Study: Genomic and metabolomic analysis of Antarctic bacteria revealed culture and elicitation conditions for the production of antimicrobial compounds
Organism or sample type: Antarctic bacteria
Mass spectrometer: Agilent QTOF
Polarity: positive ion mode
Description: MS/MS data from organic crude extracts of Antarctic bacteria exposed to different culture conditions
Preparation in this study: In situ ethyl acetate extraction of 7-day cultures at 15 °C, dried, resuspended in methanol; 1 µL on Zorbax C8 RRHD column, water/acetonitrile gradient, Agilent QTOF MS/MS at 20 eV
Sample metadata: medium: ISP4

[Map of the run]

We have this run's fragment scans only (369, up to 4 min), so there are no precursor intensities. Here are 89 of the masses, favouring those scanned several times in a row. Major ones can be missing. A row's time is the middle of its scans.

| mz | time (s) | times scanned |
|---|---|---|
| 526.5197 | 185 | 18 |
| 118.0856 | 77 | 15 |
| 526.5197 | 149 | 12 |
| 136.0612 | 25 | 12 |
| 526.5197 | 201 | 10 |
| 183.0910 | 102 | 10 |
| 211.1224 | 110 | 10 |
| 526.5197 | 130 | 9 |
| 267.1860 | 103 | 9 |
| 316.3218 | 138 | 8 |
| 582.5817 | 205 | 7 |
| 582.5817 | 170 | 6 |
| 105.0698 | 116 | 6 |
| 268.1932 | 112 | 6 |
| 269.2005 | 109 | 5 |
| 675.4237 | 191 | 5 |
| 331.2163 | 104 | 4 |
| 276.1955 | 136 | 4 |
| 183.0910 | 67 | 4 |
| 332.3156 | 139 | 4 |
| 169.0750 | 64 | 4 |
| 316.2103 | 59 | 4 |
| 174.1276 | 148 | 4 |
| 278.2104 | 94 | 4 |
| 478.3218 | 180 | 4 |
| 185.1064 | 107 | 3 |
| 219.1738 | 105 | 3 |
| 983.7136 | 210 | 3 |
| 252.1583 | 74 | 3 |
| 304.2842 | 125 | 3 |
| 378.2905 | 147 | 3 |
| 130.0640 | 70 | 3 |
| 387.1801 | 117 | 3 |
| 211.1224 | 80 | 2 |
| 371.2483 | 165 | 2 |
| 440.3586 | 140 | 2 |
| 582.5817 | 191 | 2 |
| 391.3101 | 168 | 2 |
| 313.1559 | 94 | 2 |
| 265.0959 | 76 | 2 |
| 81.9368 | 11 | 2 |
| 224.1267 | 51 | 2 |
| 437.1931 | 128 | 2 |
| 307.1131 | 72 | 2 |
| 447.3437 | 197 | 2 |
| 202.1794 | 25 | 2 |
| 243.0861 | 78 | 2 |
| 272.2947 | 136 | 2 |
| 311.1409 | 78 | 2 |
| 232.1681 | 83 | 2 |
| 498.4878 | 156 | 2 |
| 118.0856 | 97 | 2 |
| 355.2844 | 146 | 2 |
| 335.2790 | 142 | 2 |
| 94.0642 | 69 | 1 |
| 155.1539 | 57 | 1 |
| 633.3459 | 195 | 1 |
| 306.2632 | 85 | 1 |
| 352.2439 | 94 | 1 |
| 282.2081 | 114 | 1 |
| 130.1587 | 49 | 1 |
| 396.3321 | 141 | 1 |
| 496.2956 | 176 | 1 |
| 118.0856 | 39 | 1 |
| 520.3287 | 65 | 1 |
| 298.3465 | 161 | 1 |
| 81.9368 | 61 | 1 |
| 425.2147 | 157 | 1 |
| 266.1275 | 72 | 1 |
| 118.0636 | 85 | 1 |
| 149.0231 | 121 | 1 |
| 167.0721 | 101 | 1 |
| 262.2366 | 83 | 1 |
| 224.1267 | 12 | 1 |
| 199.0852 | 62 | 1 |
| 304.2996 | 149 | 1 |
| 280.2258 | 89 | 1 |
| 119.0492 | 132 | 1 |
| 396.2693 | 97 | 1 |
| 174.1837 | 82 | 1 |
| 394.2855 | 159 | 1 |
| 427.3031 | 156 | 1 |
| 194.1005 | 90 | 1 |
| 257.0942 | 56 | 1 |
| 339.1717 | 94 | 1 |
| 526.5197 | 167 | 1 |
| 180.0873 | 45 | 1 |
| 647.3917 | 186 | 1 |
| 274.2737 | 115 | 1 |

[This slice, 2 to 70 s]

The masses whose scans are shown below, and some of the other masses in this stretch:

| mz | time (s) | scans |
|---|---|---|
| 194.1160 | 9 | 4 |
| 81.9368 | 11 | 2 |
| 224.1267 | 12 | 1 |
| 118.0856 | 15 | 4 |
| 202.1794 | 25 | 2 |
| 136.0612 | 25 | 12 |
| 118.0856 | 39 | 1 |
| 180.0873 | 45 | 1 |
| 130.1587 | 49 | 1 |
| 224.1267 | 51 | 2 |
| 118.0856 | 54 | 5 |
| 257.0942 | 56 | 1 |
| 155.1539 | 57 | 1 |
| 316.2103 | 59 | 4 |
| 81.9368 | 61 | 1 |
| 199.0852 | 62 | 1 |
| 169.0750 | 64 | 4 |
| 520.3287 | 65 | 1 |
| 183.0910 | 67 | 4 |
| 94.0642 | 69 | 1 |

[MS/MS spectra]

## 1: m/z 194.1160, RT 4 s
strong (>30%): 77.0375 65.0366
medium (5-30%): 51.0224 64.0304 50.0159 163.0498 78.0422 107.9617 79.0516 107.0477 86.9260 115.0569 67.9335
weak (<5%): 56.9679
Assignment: Ion formula C11H16NO2+; adduct and structure open. (p = 0.99).
Assigned peaks: 51.0224 = C4H3+ (loss of C7H13NO2) | 77.0375 = C6H5+ (loss of C5H11NO2) | 107.0477 = C7H7O+ (loss of C4H9NO)

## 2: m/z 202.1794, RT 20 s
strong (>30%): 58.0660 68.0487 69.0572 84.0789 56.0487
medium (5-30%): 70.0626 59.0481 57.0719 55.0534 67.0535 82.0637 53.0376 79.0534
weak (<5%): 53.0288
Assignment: Ion formula C11H24NO2+; adduct and structure open. (p = 0.99).
Assigned peaks: 53.0376 = C4H5+ | 55.0534 = C4H7+ (loss of C7H17NO2) | 56.0487 = C3H6N+ (loss of C8H18O2) | 58.0660 = C3H8N+ (loss of C8H16O2) | 59.0481 = C3H7O+ (loss of C8H17NO) | 67.0535 = C5H7+ | 68.0487 = C4H6N+ | 79.0534 = C6H7+ | 82.0637 = C5H8N+ | 84.0789 = C5H10N+ (loss of C6H14O2)

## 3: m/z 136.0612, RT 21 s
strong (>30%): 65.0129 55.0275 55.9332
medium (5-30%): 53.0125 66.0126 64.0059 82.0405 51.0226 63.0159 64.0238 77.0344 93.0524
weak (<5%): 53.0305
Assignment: Ion formula C5H6N5+; adduct and structure open. (p = 1.00).
Assigned peaks: 53.0125 = C2HN2+ (loss of C3H5N3) | 55.0275 = C2H3N2+ (loss of C3H3N3) | 65.0129 = C3HN2+ (loss of C2H5N3) | 82.0405 = C3H4N3+ (loss of C2H2N2)

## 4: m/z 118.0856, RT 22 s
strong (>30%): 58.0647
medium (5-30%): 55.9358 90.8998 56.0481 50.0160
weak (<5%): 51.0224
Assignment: Ion formula C5H12NO2+; adduct and structure open. (p = 0.98).
Assigned peaks: 51.0224 = C4H3+ | 56.0481 = C3H6N+ (loss of C2H6O2) | 58.0647 = C3H8N+ (loss of C2H4O2)

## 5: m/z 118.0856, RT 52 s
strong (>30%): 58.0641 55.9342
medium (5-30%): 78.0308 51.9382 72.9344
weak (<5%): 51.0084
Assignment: Ion formula C5H12NO2+; adduct and structure open. Some main peaks are unassigned, so the spectrum may be mixed.

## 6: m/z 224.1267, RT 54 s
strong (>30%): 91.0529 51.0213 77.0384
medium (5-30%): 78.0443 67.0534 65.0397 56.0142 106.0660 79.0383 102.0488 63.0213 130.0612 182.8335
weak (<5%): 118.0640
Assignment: Ion formula C12H18NO3+; adduct and structure open. This scan alone may not settle the call. (p = 0.97).
Assigned peaks: 51.0213 = C4H3+ (loss of C8H15NO3) | 56.0142 = C2H2NO+ (loss of C10H16O2) | 63.0213 = C5H3+ (loss of C7H15NO3) | 65.0397 = C5H5+ (loss of C7H13NO3) | 67.0534 = C5H7+ (loss of C7H11NO3) | 77.0384 = C6H5+ (loss of C6H13NO3) | 79.0383 = C2H7O3+ (loss of C10H11N) | 91.0529 = C7H7+ (loss of C5H11NO3) | 106.0660 = C7H8N+ (loss of C5H10O3) | 118.0640 = C8H8N+ (loss of C4H10O3)

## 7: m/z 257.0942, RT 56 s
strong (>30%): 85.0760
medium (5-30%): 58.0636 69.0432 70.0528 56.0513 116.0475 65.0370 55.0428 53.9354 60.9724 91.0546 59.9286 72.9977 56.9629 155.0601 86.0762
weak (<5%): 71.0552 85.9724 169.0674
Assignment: Ranked ion formulas (unconfirmed): C11H17N2O3S+ 0.55. If right, neutral C11H16N2O3S, [M+H]+. If C11H17N2O3S+: fragments: 155.0601 C10H7N2+, 116.0475 C8H6N+, 91.0546 C7H7+, 85.0760 C4H9N2+, 69.0432 C3H5N2+, 65.0370 C5H5+, 58.0636 C3H8N+. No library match.

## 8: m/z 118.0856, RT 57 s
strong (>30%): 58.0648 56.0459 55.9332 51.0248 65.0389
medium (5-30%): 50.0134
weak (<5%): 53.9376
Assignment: Ion formula C5H12NO2+; adduct and structure open. This scan alone may not settle the call. (p = 0.96).
Assigned peaks: 58.0648 = C3H8N+ (loss of C2H4O2) | 65.0389 = C5H5+ (loss of 2 H2O + NH3)

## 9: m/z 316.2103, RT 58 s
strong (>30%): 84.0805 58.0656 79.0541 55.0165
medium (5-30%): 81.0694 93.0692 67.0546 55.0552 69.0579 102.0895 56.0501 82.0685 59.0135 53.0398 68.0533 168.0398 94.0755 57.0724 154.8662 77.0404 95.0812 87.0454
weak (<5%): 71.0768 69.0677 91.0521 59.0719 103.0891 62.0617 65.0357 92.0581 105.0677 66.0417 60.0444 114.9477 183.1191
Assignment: Tentative composition C16H30NO5+. (p = 0.64).
Assigned peaks: 53.0398 = C4H5+ | 55.0165 = C3H3O+ | 55.0552 = C4H7+ | 56.0501 = C3H6N+ | 58.0656 = C3H8N+ | 59.0135 = C2H3O2+ | 67.0546 = C5H7+ | 79.0541 = C6H7+ | 81.0694 = C6H9+ | 84.0805 = C5H10N+ | 93.0692 = C7H9+ | 102.0895 = C5H12NO+

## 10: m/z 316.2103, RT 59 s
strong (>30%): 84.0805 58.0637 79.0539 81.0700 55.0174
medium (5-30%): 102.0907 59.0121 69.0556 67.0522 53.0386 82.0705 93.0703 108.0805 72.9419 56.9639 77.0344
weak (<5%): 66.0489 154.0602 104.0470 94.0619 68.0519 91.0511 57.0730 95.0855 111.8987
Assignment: Tentative composition C16H30NO5+. This scan alone may not settle the call. (p = 0.78).
Assigned peaks: 53.0386 = C4H5+ | 55.0174 = C3H3O+ | 58.0637 = C3H8N+ | 59.0121 = C2H3O2+ | 79.0539 = C6H7+ | 81.0700 = C6H9+ | 84.0805 = C5H10N+ | 93.0703 = C7H9+ | 102.0907 = C5H12NO+ | 108.0805 = C7H10N+

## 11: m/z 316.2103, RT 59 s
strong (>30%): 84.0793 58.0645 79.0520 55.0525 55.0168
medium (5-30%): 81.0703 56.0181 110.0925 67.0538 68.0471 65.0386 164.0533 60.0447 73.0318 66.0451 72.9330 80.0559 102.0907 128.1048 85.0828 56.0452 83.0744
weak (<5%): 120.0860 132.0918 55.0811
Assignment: Tentative composition C16H30NO5+. (p = 0.64).
Assigned peaks: 55.0168 = C3H3O+ | 55.0525 = C4H7+ | 58.0645 = C3H8N+ | 60.0447 = C2H6NO+ | 65.0386 = C5H5+ | 67.0538 = C5H7+ | 81.0703 = C6H9+ | 84.0793 = C5H10N+ | 102.0907 = C5H12NO+ | 164.0533 = C5H10NO5+ (loss of C11H20)

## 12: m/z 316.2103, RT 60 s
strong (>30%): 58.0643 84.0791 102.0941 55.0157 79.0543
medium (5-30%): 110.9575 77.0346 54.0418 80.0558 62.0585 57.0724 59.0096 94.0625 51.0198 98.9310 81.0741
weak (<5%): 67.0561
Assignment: Ion C16H30NO5+, likely [M+H]+ of C16H29NO5; structure open. This scan alone may not settle the call. (p = 0.73).
Assigned peaks: 58.0643 = C3H8N+ | 62.0585 = C2H8NO+ | 79.0543 = C6H7+ | 84.0791 = C5H10N+

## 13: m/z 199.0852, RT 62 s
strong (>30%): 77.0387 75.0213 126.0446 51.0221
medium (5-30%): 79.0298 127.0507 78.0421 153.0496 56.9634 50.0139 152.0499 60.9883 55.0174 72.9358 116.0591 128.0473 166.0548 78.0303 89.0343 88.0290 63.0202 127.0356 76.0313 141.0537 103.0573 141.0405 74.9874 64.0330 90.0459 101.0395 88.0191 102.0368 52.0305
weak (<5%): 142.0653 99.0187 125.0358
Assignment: Ion C12H11N2O+, likely [M+H]+ of C12H10N2O; structure open. (p = 0.94).
Assigned peaks: 51.0221 = C4H3+ (loss of C8H8N2O) | 55.0174 = C3H3O+ (loss of C9H8N2) | 77.0387 = C6H5+ (loss of C6H6N2O) | 79.0298 = C4H3N2+ (loss of C8H8O) | 101.0395 = C8H5+ (loss of C4H6N2O) | 142.0653 = C10H8N+ (loss of C2H3NO) | 152.0499 = C11H6N+ (loss of CH5NO)

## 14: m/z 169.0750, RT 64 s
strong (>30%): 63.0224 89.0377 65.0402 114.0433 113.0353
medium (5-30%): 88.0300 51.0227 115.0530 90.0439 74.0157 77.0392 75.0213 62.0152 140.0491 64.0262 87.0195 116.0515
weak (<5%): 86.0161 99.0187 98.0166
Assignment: [M+H]+ of C11H8N2; best candidate, uncertain: Norharman, c1ccc2c(c1)[nH]c1cnccc12. (p = 0.53).
Possible structures for C11H8N2 [M+H]+ (probability): Norharman, c1ccc2c(c1)[nH]c1cnccc12 53% | C1=Cc2c[nH]c3cccc(c23)C=N1 4% | not listed 43%
Assigned peaks: 51.0227 = C4H3+ (loss of C7H6N2) | 63.0224 = C5H3+ (loss of C6H6N2) | 77.0392 = C6H5+ (loss of C5H4N2) | 89.0377 = C7H5+ (loss of C4H4N2) | 115.0530 = C9H7+ (loss of C2H2N2) | 140.0491 = C10H6N+ (loss of CH3N)

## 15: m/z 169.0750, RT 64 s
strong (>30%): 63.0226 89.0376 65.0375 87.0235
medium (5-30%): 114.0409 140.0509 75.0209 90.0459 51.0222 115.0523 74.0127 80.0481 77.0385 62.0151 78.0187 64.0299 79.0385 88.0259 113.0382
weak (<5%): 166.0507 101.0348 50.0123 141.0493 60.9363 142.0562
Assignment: [M+H]+ of C11H8N2; best candidate, uncertain: Norharman, c1ccc2c(c1)[nH]c1cnccc12. (p = 0.52).
Possible structures for C11H8N2 [M+H]+ (probability): Norharman, c1ccc2c(c1)[nH]c1cnccc12 52% | C1=Cc2c[nH]c3cccc(c23)C=N1 4% | not listed 44%
Assigned peaks: 51.0222 = C4H3+ (loss of C7H6N2) | 63.0226 = C5H3+ (loss of C6H6N2) | 65.0375 = C5H5+ (loss of C6H4N2) | 77.0385 = C6H5+ (loss of C5H4N2) | 80.0481 = C5H6N+ (loss of C6H3N) | 89.0376 = C7H5+ (loss of C4H4N2) | 113.0382 = C9H5+ (loss of C2H4N2) | 115.0523 = C9H7+ (loss of C2H2N2)

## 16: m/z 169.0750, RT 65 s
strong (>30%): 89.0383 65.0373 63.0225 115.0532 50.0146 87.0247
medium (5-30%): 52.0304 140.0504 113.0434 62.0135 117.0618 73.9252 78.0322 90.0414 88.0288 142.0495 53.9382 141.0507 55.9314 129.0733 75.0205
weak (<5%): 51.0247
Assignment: [M+H]+ of C11H8N2; best candidate, uncertain: Norharman, c1ccc2c(c1)[nH]c1cnccc12. (p = 0.50).
Possible structures for C11H8N2 [M+H]+ (probability): Norharman, c1ccc2c(c1)[nH]c1cnccc12 50% | C1=Cc2c[nH]c3cccc(c23)C=N1 4% | not listed 46%
Assigned peaks: 63.0225 = C5H3+ (loss of C6H6N2) | 65.0373 = C5H5+ (loss of C6H4N2) | 78.0322 = C5H4N+ (loss of C6H5N) | 89.0383 = C7H5+ (loss of C4H4N2) | 115.0532 = C9H7+ (loss of C2H2N2) | 140.0504 = C10H6N+ (loss of CH3N)

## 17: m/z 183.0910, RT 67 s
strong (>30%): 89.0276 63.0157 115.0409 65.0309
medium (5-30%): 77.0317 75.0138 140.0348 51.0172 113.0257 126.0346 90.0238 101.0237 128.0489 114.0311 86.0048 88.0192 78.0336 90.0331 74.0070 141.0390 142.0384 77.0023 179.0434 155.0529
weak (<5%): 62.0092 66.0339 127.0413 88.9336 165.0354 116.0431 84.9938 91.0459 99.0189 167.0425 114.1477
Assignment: Tentative composition C12H11N2+. This scan alone may not settle the call. Some main peaks are unassigned, so the spectrum may be mixed.

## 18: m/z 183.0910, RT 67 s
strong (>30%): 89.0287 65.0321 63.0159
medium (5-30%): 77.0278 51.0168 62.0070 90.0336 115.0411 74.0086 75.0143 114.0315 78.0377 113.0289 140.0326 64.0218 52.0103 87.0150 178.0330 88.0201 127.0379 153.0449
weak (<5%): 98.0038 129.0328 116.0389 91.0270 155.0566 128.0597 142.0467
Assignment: Tentative composition C12H11N2+. This scan alone may not settle the call. Some main peaks are unassigned, so the spectrum may be mixed.

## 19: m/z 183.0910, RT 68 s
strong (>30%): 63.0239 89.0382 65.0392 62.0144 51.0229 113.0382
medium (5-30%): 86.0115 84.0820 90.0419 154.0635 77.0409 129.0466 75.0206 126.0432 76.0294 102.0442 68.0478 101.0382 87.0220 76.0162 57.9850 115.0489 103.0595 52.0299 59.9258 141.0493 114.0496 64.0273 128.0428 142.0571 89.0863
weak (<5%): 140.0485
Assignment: [M+H]+ of C12H10N2; best candidate, uncertain: Harman, Cc1nccc2c1[nH]c1ccccc12. (p = 0.51).
Possible structures for C12H10N2 [M+H]+ (probability): Harman, Cc1nccc2c1[nH]c1ccccc12 51% | Marinoquinoline A, Cc1nc2ccccc2c2cc[nH]c12 3% | not listed 46%
Assigned peaks: 51.0229 = C4H3+ (loss of C8H8N2) | 63.0239 = C5H3+ (loss of C7H8N2) | 65.0392 = C5H5+ (loss of C7H6N2) | 68.0478 = C4H6N+ (loss of C8H5N) | 89.0382 = C7H5+ (loss of C5H6N2) | 101.0382 = C8H5+ (loss of C4H6N2) | 113.0382 = C9H5+ (loss of C3H6N2) | 140.0485 = C10H6N+ (loss of C2H5N) | 154.0635 = C11H8N+ (loss of CH3N)

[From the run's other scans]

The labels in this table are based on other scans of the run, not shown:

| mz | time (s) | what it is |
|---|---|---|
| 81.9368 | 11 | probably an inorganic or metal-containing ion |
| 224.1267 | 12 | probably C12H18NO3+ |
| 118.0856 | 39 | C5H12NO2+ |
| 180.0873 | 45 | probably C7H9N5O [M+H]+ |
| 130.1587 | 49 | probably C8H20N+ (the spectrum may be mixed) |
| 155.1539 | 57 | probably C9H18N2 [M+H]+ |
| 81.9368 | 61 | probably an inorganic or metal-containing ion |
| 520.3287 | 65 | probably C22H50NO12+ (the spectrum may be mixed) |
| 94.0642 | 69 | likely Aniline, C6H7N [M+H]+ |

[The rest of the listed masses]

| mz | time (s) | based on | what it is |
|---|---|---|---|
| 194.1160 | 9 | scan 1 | C11H16NO2+ |
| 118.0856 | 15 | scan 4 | C5H12NO2+ |
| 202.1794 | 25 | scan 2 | C11H24NO2+ |
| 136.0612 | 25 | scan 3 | C5H6N5+ |
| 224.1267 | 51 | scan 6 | probably C12H18NO3+ |
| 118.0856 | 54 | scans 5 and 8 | probably C5H12NO2+ (the spectrum may be mixed) |
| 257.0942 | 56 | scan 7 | unassigned |
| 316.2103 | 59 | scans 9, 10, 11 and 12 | probably C16H29NO5 [M+H]+ |
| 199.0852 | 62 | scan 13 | probably C12H10N2O [M+H]+ |
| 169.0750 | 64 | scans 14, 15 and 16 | tentatively Norharman, C11H8N2 [M+H]+ |
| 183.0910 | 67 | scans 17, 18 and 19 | tentatively Harman, C12H10N2 [M+H]+ |